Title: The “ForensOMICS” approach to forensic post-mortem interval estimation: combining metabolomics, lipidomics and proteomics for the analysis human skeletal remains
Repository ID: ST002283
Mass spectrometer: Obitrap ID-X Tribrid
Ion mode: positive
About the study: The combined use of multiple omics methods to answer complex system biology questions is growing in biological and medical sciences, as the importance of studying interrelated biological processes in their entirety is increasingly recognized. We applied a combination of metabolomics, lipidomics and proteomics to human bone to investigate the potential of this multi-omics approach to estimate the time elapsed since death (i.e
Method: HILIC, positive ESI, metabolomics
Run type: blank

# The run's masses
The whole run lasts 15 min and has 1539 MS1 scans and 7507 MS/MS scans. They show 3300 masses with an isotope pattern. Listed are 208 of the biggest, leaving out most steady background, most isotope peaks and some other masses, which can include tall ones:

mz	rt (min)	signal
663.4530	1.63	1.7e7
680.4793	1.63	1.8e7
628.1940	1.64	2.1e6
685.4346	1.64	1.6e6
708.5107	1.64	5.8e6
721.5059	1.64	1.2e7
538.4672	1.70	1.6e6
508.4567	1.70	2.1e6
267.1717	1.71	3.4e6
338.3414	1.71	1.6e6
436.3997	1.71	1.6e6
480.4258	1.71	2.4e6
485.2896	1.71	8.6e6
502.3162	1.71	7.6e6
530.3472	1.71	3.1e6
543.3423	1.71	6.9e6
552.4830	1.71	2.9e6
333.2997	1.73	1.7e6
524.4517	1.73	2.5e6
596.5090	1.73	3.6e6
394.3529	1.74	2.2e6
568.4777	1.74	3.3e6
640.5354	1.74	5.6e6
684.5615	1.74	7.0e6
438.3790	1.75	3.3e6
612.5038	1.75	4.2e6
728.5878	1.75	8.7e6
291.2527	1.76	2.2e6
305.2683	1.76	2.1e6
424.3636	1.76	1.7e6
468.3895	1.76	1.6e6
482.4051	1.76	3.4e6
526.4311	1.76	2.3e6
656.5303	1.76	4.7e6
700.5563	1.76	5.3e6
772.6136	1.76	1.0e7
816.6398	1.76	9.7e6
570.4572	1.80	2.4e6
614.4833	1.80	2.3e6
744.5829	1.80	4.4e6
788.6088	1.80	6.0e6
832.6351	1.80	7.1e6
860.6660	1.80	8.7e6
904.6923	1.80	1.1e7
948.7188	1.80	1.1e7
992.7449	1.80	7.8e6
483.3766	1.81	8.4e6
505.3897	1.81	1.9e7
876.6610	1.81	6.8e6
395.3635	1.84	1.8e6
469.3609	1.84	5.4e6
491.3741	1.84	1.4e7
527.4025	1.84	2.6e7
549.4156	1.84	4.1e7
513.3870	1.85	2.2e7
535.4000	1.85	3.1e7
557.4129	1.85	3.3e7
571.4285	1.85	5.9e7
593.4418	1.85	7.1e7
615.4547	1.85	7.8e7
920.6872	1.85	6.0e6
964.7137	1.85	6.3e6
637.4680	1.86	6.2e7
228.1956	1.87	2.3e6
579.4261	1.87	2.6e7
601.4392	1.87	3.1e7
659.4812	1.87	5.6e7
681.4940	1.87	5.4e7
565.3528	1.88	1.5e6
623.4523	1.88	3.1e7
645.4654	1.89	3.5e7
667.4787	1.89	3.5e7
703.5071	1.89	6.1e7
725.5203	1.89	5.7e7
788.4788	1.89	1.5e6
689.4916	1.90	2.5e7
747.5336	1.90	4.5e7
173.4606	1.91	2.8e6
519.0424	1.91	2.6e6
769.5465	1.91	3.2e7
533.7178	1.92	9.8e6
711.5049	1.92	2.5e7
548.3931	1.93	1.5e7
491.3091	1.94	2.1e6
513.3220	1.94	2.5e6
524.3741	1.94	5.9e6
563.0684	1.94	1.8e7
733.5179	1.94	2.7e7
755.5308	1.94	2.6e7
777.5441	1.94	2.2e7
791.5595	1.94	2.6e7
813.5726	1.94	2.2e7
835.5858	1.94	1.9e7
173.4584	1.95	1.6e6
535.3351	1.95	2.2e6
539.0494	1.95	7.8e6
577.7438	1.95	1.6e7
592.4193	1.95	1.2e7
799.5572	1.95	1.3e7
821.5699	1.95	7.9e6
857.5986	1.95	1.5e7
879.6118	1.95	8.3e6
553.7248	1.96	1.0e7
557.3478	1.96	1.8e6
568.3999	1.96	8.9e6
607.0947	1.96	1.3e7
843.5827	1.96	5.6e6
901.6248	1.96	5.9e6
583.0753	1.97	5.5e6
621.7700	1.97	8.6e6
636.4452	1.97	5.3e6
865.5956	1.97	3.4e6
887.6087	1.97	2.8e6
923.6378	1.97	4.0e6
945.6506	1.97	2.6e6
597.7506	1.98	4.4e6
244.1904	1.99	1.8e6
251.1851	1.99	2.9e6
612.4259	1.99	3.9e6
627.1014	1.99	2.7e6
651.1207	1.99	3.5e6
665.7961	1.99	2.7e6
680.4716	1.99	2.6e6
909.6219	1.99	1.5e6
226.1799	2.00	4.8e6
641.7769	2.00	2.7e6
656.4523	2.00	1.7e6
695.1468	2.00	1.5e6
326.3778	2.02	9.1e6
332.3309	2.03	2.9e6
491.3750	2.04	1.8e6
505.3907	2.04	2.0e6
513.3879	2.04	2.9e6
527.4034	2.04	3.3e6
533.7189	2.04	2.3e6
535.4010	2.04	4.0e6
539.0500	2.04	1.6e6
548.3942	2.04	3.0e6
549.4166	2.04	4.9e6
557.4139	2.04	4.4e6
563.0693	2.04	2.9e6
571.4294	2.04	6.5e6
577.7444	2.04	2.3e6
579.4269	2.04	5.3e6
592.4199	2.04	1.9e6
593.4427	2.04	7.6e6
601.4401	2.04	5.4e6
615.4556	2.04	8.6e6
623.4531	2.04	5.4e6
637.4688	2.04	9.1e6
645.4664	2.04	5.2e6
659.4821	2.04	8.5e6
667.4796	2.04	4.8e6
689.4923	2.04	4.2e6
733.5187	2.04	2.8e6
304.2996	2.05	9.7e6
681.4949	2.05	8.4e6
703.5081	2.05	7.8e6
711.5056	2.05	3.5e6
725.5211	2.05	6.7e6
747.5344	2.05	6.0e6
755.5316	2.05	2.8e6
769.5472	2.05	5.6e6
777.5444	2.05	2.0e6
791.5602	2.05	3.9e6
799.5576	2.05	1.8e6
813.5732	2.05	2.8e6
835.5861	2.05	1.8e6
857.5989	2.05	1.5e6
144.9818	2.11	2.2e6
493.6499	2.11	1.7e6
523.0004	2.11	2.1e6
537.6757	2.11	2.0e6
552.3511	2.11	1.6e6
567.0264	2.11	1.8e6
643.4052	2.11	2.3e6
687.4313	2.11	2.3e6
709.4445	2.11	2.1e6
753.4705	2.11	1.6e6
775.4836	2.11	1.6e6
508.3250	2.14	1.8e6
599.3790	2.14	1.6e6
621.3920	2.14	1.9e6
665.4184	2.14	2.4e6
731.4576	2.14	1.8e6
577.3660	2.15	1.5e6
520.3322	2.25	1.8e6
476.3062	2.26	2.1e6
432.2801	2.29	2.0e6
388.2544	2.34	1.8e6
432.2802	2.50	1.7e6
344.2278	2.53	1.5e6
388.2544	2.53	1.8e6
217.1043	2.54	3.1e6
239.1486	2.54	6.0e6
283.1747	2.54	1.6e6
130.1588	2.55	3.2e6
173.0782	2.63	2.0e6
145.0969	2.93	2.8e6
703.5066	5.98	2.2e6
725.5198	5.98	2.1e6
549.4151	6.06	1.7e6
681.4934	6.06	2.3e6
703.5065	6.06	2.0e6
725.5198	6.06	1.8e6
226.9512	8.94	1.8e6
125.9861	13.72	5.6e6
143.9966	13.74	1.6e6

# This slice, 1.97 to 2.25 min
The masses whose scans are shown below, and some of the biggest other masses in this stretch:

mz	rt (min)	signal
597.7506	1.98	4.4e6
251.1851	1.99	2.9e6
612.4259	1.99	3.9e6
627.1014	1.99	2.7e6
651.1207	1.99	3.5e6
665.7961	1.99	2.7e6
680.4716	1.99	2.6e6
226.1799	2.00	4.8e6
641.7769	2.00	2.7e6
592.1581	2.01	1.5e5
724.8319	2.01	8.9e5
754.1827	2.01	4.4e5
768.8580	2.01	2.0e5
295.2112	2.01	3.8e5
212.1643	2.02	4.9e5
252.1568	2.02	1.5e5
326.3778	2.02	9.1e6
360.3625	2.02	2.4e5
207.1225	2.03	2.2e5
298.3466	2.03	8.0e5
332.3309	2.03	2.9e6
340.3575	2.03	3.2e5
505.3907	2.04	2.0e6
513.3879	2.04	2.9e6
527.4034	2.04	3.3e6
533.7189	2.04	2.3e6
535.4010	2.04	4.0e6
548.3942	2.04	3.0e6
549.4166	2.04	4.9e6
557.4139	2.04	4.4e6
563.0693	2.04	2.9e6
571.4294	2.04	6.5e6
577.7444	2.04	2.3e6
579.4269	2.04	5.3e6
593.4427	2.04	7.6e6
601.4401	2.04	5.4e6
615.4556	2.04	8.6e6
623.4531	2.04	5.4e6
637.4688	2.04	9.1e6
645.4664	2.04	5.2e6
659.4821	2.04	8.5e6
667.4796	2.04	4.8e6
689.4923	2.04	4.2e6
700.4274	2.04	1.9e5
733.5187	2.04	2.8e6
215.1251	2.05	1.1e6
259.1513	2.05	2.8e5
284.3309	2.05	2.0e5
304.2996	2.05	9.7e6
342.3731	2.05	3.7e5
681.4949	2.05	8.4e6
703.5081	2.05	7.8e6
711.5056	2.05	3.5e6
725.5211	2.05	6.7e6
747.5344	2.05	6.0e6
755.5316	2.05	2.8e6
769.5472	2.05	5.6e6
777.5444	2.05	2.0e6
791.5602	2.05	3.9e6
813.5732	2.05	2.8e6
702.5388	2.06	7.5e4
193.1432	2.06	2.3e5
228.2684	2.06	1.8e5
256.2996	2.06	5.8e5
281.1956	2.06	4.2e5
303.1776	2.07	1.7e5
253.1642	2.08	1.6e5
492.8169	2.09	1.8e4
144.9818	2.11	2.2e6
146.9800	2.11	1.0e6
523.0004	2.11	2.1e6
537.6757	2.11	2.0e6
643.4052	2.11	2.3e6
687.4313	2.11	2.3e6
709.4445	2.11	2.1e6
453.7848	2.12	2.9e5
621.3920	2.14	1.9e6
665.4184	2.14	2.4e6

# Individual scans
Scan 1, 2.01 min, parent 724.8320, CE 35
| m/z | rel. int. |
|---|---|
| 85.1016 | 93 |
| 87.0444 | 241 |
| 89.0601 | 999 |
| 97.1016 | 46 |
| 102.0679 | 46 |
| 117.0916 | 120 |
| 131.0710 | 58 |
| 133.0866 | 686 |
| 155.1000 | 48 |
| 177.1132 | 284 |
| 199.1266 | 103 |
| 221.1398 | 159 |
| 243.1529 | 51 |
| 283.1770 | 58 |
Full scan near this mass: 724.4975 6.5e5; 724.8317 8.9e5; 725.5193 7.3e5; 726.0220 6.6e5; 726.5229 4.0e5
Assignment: Unassigned. The spectrum may be mixed.

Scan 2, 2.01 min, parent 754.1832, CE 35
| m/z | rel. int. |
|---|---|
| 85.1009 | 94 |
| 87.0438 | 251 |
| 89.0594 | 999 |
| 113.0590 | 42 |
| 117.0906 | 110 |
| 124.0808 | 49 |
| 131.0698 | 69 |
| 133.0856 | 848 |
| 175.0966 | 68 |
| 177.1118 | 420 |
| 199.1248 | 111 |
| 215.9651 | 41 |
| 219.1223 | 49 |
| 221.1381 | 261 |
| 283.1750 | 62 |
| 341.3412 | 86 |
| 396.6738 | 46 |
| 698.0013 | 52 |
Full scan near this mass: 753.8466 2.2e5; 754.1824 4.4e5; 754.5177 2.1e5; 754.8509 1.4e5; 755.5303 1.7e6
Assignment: Unknown.

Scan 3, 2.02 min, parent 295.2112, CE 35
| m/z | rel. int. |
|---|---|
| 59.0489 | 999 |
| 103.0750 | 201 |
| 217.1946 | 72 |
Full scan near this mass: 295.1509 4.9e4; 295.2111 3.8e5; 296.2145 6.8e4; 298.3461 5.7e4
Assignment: C14H31O6+; most likely C14H30O6 as [M+H]+. No structure assigned. Class: Organooxygen compounds.
Peaks:
  59.0489 C3H7O+
  103.0750 C5H11O2+
Chance of each structure for C14H30O6 [M+H]+:
  COCCOCCCOCCCOCCOCCOC (in silico) (8%)
  CC(O)COCC(C)OCCOC(C)COCC(C)O (6%)
  CC(O)COC(C)COCCOCC(C)OCC(C)O (5%)
  OCCCOCCCOCCCOCCOCCCO (in silico) (3%)
  none of these (78%)

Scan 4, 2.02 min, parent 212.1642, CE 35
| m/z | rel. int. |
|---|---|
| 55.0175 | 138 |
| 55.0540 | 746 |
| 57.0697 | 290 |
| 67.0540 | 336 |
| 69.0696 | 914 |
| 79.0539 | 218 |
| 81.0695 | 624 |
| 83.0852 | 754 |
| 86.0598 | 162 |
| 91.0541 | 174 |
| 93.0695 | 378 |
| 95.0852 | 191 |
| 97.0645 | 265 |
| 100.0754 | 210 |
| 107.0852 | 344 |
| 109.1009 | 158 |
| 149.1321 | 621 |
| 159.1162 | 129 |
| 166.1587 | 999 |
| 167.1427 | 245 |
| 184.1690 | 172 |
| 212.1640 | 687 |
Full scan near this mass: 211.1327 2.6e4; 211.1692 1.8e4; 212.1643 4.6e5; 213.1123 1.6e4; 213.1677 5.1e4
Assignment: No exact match. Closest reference: Dodecanedioic acid, O=C(O)CCCCCCCCCCC(=O)O ([M+H-H2O]+ 213.1485), shifted by -0.9840 (+HN -O). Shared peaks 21, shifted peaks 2. That gives C12H22NO2+. The formula is firmer than the structure.
Peaks:
  55.0540 C4H7+
  57.0697 C4H9+
  67.0540 C5H7+
  69.0696 C5H9+
  79.0539 C6H7+
  81.0695 C6H9+
  83.0852 C6H11+
  91.0541 C7H7+
  93.0695 C7H9+
  95.0852 C7H11+
  97.0645 C6H9O+
  107.0852 C8H11+
  109.1009 C8H13+
  149.1321 C11H17+ (loss of CH5NO2)
  159.1162 C12H15+ (loss of 2 H2O + NH3)
  166.1587 C11H20N+ (loss of CH2O2)
  167.1427 C11H19O+ (loss of CH3NO)
  212.1640 C12H22NO2+ (precursor)

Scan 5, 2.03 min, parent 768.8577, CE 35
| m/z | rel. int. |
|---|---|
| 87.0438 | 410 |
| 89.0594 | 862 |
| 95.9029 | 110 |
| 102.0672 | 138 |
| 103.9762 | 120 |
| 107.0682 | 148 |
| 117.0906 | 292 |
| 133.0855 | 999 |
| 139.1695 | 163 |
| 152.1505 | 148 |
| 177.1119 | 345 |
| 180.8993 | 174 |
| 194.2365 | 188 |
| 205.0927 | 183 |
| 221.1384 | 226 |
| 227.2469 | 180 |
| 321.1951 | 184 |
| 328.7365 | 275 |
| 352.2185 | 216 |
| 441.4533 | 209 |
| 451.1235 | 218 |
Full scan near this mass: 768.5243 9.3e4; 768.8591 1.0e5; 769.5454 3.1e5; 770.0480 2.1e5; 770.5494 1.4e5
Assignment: Not annotated. The spectrum may be mixed.

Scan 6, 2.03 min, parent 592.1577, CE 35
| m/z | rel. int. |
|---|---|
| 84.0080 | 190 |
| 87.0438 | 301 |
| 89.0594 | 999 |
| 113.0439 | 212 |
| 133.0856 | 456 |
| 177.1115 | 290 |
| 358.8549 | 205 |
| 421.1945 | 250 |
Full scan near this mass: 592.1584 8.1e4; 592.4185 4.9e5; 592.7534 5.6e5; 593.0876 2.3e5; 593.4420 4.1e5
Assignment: Formula candidates: C32H27NNaO9+, score 0.16. The spectrum may be mixed.

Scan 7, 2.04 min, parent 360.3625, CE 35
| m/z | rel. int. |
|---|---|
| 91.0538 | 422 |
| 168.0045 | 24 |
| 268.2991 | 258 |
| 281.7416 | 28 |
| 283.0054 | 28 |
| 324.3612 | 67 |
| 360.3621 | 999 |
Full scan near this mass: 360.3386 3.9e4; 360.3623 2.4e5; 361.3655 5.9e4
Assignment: Cetalkonium, CCCCCCCCCCCCCCCC[N+](C)(C)Cc1ccccc1 or a close isomer (C25H46N, [M]+). Class: Benzene and substituted derivatives.
Peaks:
  91.0538 C7H7+
  268.2991 C18H38N+ (loss of C7H8)
  360.3621 C25H46N+ (precursor)

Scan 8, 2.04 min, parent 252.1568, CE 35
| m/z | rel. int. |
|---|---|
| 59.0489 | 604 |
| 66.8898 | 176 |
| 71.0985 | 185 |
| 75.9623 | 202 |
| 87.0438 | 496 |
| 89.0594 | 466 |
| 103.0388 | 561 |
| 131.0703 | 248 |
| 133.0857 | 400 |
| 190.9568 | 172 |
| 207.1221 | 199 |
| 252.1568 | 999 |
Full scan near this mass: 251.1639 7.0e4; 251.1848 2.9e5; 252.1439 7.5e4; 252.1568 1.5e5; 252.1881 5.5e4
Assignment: C12H23NNaO3+; most likely C12H23NO3 as [M+Na]+. No structure assigned. Another ion of the same compound would help confirm this.
Peaks:
  59.0489 C3H7O+
  87.0438 C4H7O2+
  103.0388 C4H7O3+
  131.0703 C6H11O3+
  252.1568 C12H23NNaO3+ (precursor)

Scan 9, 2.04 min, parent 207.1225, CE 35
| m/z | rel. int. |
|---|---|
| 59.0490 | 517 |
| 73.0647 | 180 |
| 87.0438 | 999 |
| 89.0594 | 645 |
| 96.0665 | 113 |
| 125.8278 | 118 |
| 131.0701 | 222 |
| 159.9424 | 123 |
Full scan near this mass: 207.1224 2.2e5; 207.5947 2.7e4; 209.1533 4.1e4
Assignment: C9H19O5+; most likely C9H18O5 as [M+H]+. No structure assigned.
Peaks:
  59.0490 C3H7O+
  73.0647 C4H9O+
  87.0438 C4H7O2+
  89.0594 C4H9O2+
  131.0701 C6H11O3+ (loss of C3H8O2)
Chance of each structure for C9H18O5 [M+H]+:
  methyl 3-[2-(2-methoxyethoxy)ethoxy]propanoate, COCCOCCOCCC(=O)OC (6%)
  2-[2-[2-(2-methoxyethoxy)ethoxy]ethoxy]acetaldehyde, COCCOCCOCCOCC=O (4%)
  none of these (90%)

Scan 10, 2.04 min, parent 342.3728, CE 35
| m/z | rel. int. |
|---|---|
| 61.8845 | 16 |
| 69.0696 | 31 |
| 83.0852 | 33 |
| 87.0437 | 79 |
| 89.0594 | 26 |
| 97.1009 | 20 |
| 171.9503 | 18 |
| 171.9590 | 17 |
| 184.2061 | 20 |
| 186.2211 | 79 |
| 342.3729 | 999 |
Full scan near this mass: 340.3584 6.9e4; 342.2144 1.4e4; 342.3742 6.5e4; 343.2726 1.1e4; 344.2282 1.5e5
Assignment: Ion formula probably C22H48NO+. A better scan would help confirm this.
Peaks:
  69.0696 C5H9+
  83.0852 C6H11+
  97.1009 C7H13+
  184.2061 C12H26N+
  186.2211 C12H28N+
  342.3729 C22H48NO+ (precursor)

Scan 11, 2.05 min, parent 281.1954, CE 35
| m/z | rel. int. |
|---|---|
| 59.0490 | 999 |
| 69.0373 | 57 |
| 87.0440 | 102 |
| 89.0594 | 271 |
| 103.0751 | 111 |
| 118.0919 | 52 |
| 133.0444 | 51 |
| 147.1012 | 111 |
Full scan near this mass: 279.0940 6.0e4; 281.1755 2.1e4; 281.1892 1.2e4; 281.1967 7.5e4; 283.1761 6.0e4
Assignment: C13H29O6+; most likely C13H28O6 as [M+H]+. No structure assigned. Class: Organooxygen compounds.
Peaks:
  59.0490 C3H7O+
  87.0440 C4H7O2+
  89.0594 C4H9O2+
  103.0751 C5H11O2+
  147.1012 C7H15O3+

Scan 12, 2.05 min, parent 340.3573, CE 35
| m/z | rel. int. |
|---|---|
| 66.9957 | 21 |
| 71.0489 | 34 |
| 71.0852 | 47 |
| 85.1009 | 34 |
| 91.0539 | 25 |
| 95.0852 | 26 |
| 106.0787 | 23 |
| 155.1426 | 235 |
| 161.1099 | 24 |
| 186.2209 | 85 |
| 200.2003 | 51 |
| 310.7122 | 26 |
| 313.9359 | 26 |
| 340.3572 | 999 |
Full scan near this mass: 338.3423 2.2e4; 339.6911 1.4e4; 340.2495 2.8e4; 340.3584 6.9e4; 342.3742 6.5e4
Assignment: Ion formula C22H46NO+; adduct and structure open.
Peaks:
  71.0489 C4H7O+
  71.0852 C5H11+
  85.1009 C6H13+
  95.0852 C7H11+
  155.1426 C10H19O+
  186.2209 C12H28N+
  200.2003 C12H26NO+
  340.3572 C22H46NO+ (precursor)

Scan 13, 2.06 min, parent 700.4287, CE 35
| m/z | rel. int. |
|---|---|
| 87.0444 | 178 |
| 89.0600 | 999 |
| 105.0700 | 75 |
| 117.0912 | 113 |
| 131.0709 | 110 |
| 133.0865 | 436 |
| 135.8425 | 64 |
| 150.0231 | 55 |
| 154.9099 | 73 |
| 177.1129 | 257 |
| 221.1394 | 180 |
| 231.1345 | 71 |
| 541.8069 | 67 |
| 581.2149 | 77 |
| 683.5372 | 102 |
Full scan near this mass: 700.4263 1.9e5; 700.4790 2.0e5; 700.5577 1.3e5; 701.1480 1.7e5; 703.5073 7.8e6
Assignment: C36H62NO12+; most likely C36H58O12 as [M+NH4]+. No structure assigned. A better scan would help confirm this. The spectrum may be mixed.
Peaks:
  87.0444 C4H7O2+
  89.0600 C4H9O2+
  105.0700 C8H9+
  117.0912 C6H13O2+
  131.0709 C6H11O3+
  133.0865 C6H13O3+
  177.1129 C8H17O4+
  221.1394 C10H21O5+

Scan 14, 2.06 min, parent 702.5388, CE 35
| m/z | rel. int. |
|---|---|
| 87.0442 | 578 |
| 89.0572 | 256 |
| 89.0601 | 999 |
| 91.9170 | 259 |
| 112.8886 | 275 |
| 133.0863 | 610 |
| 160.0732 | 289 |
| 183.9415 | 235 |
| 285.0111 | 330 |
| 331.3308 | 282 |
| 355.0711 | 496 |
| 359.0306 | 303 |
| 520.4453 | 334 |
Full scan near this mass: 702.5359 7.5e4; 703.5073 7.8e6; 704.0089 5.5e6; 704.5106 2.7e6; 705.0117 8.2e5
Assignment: No annotation.

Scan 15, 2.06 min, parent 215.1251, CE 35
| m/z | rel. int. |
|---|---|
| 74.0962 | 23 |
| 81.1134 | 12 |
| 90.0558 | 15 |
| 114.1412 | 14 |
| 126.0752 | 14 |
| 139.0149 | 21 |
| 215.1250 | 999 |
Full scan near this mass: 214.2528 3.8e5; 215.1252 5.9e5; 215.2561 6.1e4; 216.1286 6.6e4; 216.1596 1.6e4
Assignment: Ion formula C9H20NaO4+; adduct and structure open. Another ion of the same compound would help confirm this.

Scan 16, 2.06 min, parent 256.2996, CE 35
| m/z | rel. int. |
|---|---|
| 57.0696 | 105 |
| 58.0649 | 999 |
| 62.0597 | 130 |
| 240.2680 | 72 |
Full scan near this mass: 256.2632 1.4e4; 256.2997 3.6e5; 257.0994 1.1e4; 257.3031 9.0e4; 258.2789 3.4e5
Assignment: Ion formula C17H38N+; adduct and structure open. Class: Organonitrogen compounds.
Peaks:
  57.0696 C4H9+
  58.0649 C3H8N+
  240.2680 C16H34N+ (loss of CH4)
Chance of each structure:
  Trimethyltetradecylammonium, CCCCCCCCCCCCCC[N+](C)(C)C as [M]+ (25%)
  N,N-dimethylpentadecan-1-amine, CCCCCCCCCCCCCCCN(C)C as [M+H]+ (3%)
  none of these (72%)

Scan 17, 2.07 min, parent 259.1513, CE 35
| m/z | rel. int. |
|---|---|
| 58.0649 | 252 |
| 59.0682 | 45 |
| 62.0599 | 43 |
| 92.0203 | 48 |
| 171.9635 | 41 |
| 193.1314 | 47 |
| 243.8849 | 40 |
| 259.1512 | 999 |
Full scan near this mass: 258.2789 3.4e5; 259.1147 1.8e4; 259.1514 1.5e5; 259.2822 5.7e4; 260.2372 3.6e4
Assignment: Ion formula C11H24NaO5+; adduct and structure open. Another ion of the same compound would help confirm this.

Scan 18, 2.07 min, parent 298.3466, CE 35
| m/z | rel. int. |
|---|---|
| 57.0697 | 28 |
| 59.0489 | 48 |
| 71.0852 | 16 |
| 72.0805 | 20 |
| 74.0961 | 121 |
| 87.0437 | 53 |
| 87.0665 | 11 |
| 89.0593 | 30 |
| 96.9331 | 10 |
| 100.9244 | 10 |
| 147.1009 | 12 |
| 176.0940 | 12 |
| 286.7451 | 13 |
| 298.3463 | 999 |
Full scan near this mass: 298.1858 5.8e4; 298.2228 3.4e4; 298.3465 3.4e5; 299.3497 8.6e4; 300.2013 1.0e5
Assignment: Ion formula C20H44N+; adduct and structure open. Class: Organonitrogen compounds.
Peaks:
  57.0697 C4H9+
  71.0852 C5H11+
  72.0805 C4H10N+
  74.0961 C4H12N+
  298.3463 C20H44N+ (precursor)

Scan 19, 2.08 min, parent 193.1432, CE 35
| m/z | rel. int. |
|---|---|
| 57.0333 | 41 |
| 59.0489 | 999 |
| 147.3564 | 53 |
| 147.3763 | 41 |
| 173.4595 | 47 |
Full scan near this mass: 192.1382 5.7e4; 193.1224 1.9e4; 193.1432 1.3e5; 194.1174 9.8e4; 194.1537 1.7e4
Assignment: C9H21O4+; most likely C9H20O4 as [M+H]+. No structure assigned. Class: Organooxygen compounds.
Peaks:
  57.0333 C3H5O+
  59.0489 C3H7O+
Chance of each structure for C9H20O4 [M+H]+:
  2-[2-(2-hydroxypropoxy)propoxy]propan-1-ol, CC(O)COC(C)COC(C)CO (13%)
  3-[3-(3-hydroxypropoxy)propoxy]propan-1-ol, OCCCOCCCOCCCO (8%)
  none of these (79%)

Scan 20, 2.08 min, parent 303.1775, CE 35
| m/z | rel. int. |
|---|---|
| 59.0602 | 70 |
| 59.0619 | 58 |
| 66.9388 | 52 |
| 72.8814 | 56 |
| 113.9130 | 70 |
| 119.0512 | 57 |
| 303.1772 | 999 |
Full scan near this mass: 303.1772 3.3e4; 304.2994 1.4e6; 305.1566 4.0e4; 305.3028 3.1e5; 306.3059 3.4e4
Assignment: Elutes with scan 11, and the two masses fit one molecule, C13H28O6, as [M+H]+ there and [M+Na]+ here. That would make the ion C13H28NaO6+.

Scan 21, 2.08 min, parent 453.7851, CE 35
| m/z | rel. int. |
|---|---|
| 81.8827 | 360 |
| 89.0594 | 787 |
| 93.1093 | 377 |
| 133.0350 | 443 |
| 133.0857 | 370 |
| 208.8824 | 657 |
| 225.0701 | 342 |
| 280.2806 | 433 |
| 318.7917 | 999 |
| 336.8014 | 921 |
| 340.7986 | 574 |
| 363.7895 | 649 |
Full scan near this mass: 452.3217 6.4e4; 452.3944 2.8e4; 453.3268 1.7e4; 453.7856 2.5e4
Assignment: Likely inorganic or metal-containing ion. A better scan would help confirm this.

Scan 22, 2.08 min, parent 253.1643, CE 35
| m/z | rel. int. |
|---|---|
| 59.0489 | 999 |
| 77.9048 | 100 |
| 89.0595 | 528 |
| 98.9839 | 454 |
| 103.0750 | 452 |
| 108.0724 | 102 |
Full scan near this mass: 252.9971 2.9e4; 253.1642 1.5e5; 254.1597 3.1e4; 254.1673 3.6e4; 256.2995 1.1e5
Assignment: Likely 2,5,8,11,14-Pentaoxahexadecan-16-ol, COCCOCCOCCOCCOCCO (C11H24O6, [M+H]+). Class: Organooxygen compounds.
Peaks:
  59.0489 C3H7O+
  89.0595 C4H9O2+
  103.0750 C5H11O2+ (piece *CCOCCOC)
Chance of each structure for C11H24O6 [M+H]+:
  2,5,8,11,14-Pentaoxahexadecan-16-ol, COCCOCCOCCOCCOCCO (88%)
  none of these (12%)

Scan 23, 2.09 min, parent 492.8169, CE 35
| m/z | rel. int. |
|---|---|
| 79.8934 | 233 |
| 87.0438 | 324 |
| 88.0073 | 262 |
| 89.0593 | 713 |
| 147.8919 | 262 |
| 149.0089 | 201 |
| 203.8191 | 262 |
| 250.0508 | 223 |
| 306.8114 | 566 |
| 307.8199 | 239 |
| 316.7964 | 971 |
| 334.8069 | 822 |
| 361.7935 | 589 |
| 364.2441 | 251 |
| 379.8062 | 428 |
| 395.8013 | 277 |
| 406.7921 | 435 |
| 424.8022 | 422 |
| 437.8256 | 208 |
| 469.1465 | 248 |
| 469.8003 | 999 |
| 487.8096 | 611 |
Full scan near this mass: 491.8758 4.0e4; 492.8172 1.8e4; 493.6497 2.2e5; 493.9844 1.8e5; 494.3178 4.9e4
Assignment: Likely inorganic or metal-containing ion. The spectrum may be mixed.

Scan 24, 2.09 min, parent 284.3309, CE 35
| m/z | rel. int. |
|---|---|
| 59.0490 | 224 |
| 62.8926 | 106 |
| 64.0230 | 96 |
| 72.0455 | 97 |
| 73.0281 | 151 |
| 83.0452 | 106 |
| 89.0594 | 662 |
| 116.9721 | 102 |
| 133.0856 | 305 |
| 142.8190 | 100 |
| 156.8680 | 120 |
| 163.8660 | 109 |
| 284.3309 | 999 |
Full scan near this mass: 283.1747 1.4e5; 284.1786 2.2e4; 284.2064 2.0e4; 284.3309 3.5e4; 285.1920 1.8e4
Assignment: Ion formula C19H42N+; adduct and structure open. A better scan would help confirm this. The spectrum may be mixed.

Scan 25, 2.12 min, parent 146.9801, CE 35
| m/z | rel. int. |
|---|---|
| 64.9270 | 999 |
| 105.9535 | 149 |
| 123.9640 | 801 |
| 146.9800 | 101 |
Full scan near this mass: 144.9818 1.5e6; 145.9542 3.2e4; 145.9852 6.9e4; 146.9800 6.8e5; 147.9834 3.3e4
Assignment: Likely inorganic or metal-containing ion.

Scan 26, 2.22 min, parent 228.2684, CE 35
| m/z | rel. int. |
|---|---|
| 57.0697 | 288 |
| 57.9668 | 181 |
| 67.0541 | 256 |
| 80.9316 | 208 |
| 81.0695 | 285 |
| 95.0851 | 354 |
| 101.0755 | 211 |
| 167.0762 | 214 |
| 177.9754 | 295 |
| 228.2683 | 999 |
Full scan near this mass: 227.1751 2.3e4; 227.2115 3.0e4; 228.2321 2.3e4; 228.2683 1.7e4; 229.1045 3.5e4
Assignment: Ion formula probably C15H34N+. The spectrum may be mixed.

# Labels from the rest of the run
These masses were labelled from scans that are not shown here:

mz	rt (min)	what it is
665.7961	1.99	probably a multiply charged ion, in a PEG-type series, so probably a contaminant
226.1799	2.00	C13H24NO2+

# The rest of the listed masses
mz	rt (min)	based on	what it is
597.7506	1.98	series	probably an ethoxylated polymer, one of a series 44.026 Da apart in neutral mass
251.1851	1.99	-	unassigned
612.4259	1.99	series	probably an ethoxylated polymer, one of a series 44.026 Da apart in neutral mass
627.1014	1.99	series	probably an ethoxylated polymer, one of a series 44.026 Da apart in neutral mass
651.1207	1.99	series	probably an ethoxylated polymer, one of a series 44.026 Da apart in neutral mass
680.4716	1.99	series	probably an ethoxylated polymer, one of a series 44.026 Da apart in neutral mass
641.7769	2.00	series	probably an ethoxylated polymer, one of a series 44.026 Da apart in neutral mass
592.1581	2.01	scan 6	unassigned
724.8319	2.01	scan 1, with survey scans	probably an isotope peak of 724.4978
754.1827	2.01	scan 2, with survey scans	probably an isotope peak of 753.8480
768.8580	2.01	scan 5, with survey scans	probably an isotope peak of 768.5240
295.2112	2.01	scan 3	probably C14H30O6 [M+H]+
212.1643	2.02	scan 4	C12H22NO2+
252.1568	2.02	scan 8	probably C12H23NO3 [M+Na]+
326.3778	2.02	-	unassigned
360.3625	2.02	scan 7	Cetalkonium or an isomer, C25H46N [M]+, usually a lab contaminant
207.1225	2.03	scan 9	probably C9H18O5 [M+H]+
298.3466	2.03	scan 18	C20H44N+
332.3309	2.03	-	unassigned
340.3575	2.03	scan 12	C22H46NO+
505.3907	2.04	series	probably an ethoxylated polymer, one of a series 44.026 Da apart in neutral mass
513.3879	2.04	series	probably an ethoxylated polymer, one of a series 44.026 Da apart in neutral mass
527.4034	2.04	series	probably an ethoxylated polymer, one of a series 44.026 Da apart in neutral mass
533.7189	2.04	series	probably an ethoxylated polymer, one of a series 44.026 Da apart in neutral mass
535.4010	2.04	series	probably an ethoxylated polymer, one of a series 44.026 Da apart in neutral mass
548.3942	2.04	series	probably an ethoxylated polymer, one of a series 44.026 Da apart in neutral mass
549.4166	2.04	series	probably an ethoxylated polymer, one of a series 44.026 Da apart in neutral mass
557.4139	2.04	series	probably an ethoxylated polymer, one of a series 44.026 Da apart in neutral mass
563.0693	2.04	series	probably an ethoxylated polymer, one of a series 44.026 Da apart in neutral mass
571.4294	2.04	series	probably an ethoxylated polymer, one of a series 44.026 Da apart in neutral mass
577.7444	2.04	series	probably an ethoxylated polymer, one of a series 44.026 Da apart in neutral mass
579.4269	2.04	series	probably an ethoxylated polymer, one of a series 44.026 Da apart in neutral mass
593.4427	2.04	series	probably an ethoxylated polymer, one of a series 44.026 Da apart in neutral mass
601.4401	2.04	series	probably an ethoxylated polymer, one of a series 44.026 Da apart in neutral mass
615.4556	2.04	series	probably an ethoxylated polymer, one of a series 44.026 Da apart in neutral mass
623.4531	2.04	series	probably an ethoxylated polymer, one of a series 44.026 Da apart in neutral mass
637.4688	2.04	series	probably an ethoxylated polymer, one of a series 44.026 Da apart in neutral mass
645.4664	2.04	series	probably an ethoxylated polymer, one of a series 44.026 Da apart in neutral mass
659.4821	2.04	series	probably an ethoxylated polymer, one of a series 44.026 Da apart in neutral mass
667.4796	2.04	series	probably an ethoxylated polymer, one of a series 44.026 Da apart in neutral mass
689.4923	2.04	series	probably an ethoxylated polymer, one of a series 44.026 Da apart in neutral mass
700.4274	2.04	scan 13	probably C36H58O12 [M+NH4]+ (the spectrum may be mixed), in a PEG-type series, so probably a contaminant
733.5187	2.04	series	probably an ethoxylated polymer, one of a series 44.026 Da apart in neutral mass
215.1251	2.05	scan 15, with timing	probably [M+Na]+ of the molecule that gives 193.1432 (C9H20O4)
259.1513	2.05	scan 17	probably C11H24NaO5+
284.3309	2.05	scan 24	probably C19H42N+ (the spectrum may be mixed)
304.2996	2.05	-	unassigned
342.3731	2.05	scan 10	tentatively C22H48NO+
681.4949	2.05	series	probably an ethoxylated polymer, one of a series 44.026 Da apart in neutral mass
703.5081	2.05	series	probably an ethoxylated polymer, one of a series 44.026 Da apart in neutral mass
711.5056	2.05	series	probably an ethoxylated polymer, one of a series 44.026 Da apart in neutral mass
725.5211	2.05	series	probably an ethoxylated polymer, one of a series 44.026 Da apart in neutral mass
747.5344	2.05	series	probably an ethoxylated polymer, one of a series 44.026 Da apart in neutral mass
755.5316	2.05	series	probably an ethoxylated polymer, one of a series 44.026 Da apart in neutral mass
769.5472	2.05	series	probably an ethoxylated polymer, one of a series 44.026 Da apart in neutral mass
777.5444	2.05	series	probably an ethoxylated polymer, one of a series 44.026 Da apart in neutral mass
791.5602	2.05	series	probably an ethoxylated polymer, one of a series 44.026 Da apart in neutral mass
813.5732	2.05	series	probably an ethoxylated polymer, one of a series 44.026 Da apart in neutral mass
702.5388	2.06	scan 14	unassigned
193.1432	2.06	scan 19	probably C9H20O4 [M+H]+
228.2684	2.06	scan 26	tentatively C15H34N+ (the spectrum may be mixed)
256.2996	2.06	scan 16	C17H38N+
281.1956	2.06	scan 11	probably C13H28O6 [M+H]+
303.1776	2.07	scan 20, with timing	probably [M+Na]+ of the molecule that gives 281.1956 (C13H28O6)
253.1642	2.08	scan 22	likely 2,5,8,11,14-Pentaoxahexadecan-16-ol, C11H24O6 [M+H]+, usually a lab contaminant
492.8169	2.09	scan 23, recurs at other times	probably an inorganic or metal-containing ion (perhaps background, or a peak's tail)
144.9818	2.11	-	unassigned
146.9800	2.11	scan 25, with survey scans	probably an isotope peak of 144.9818
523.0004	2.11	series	probably an ethoxylated polymer, one of a series 44.026 Da apart in neutral mass
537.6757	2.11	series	probably an ethoxylated polymer, one of a series 44.026 Da apart in neutral mass
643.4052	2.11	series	probably an ethoxylated polymer, one of a series 44.026 Da apart in neutral mass
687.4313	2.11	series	probably an ethoxylated polymer, one of a series 44.026 Da apart in neutral mass
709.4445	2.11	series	probably an ethoxylated polymer, one of a series 44.026 Da apart in neutral mass
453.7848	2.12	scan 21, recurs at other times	probably an inorganic or metal-containing ion (perhaps background, or a peak's tail)
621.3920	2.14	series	probably an ethoxylated polymer, one of a series 44.026 Da apart in neutral mass
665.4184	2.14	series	probably an ethoxylated polymer, one of a series 44.026 Da apart in neutral mass

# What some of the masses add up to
- At 2.06 min, 2 masses probably come from one molecule, C13H28O6: 281.1956 [M+H]+ and 303.1776 [M+Na]+.
- At 2.06 min, 2 masses probably come from one molecule, C9H20O4: 193.1432 [M+H]+ and 215.1251 [M+Na]+.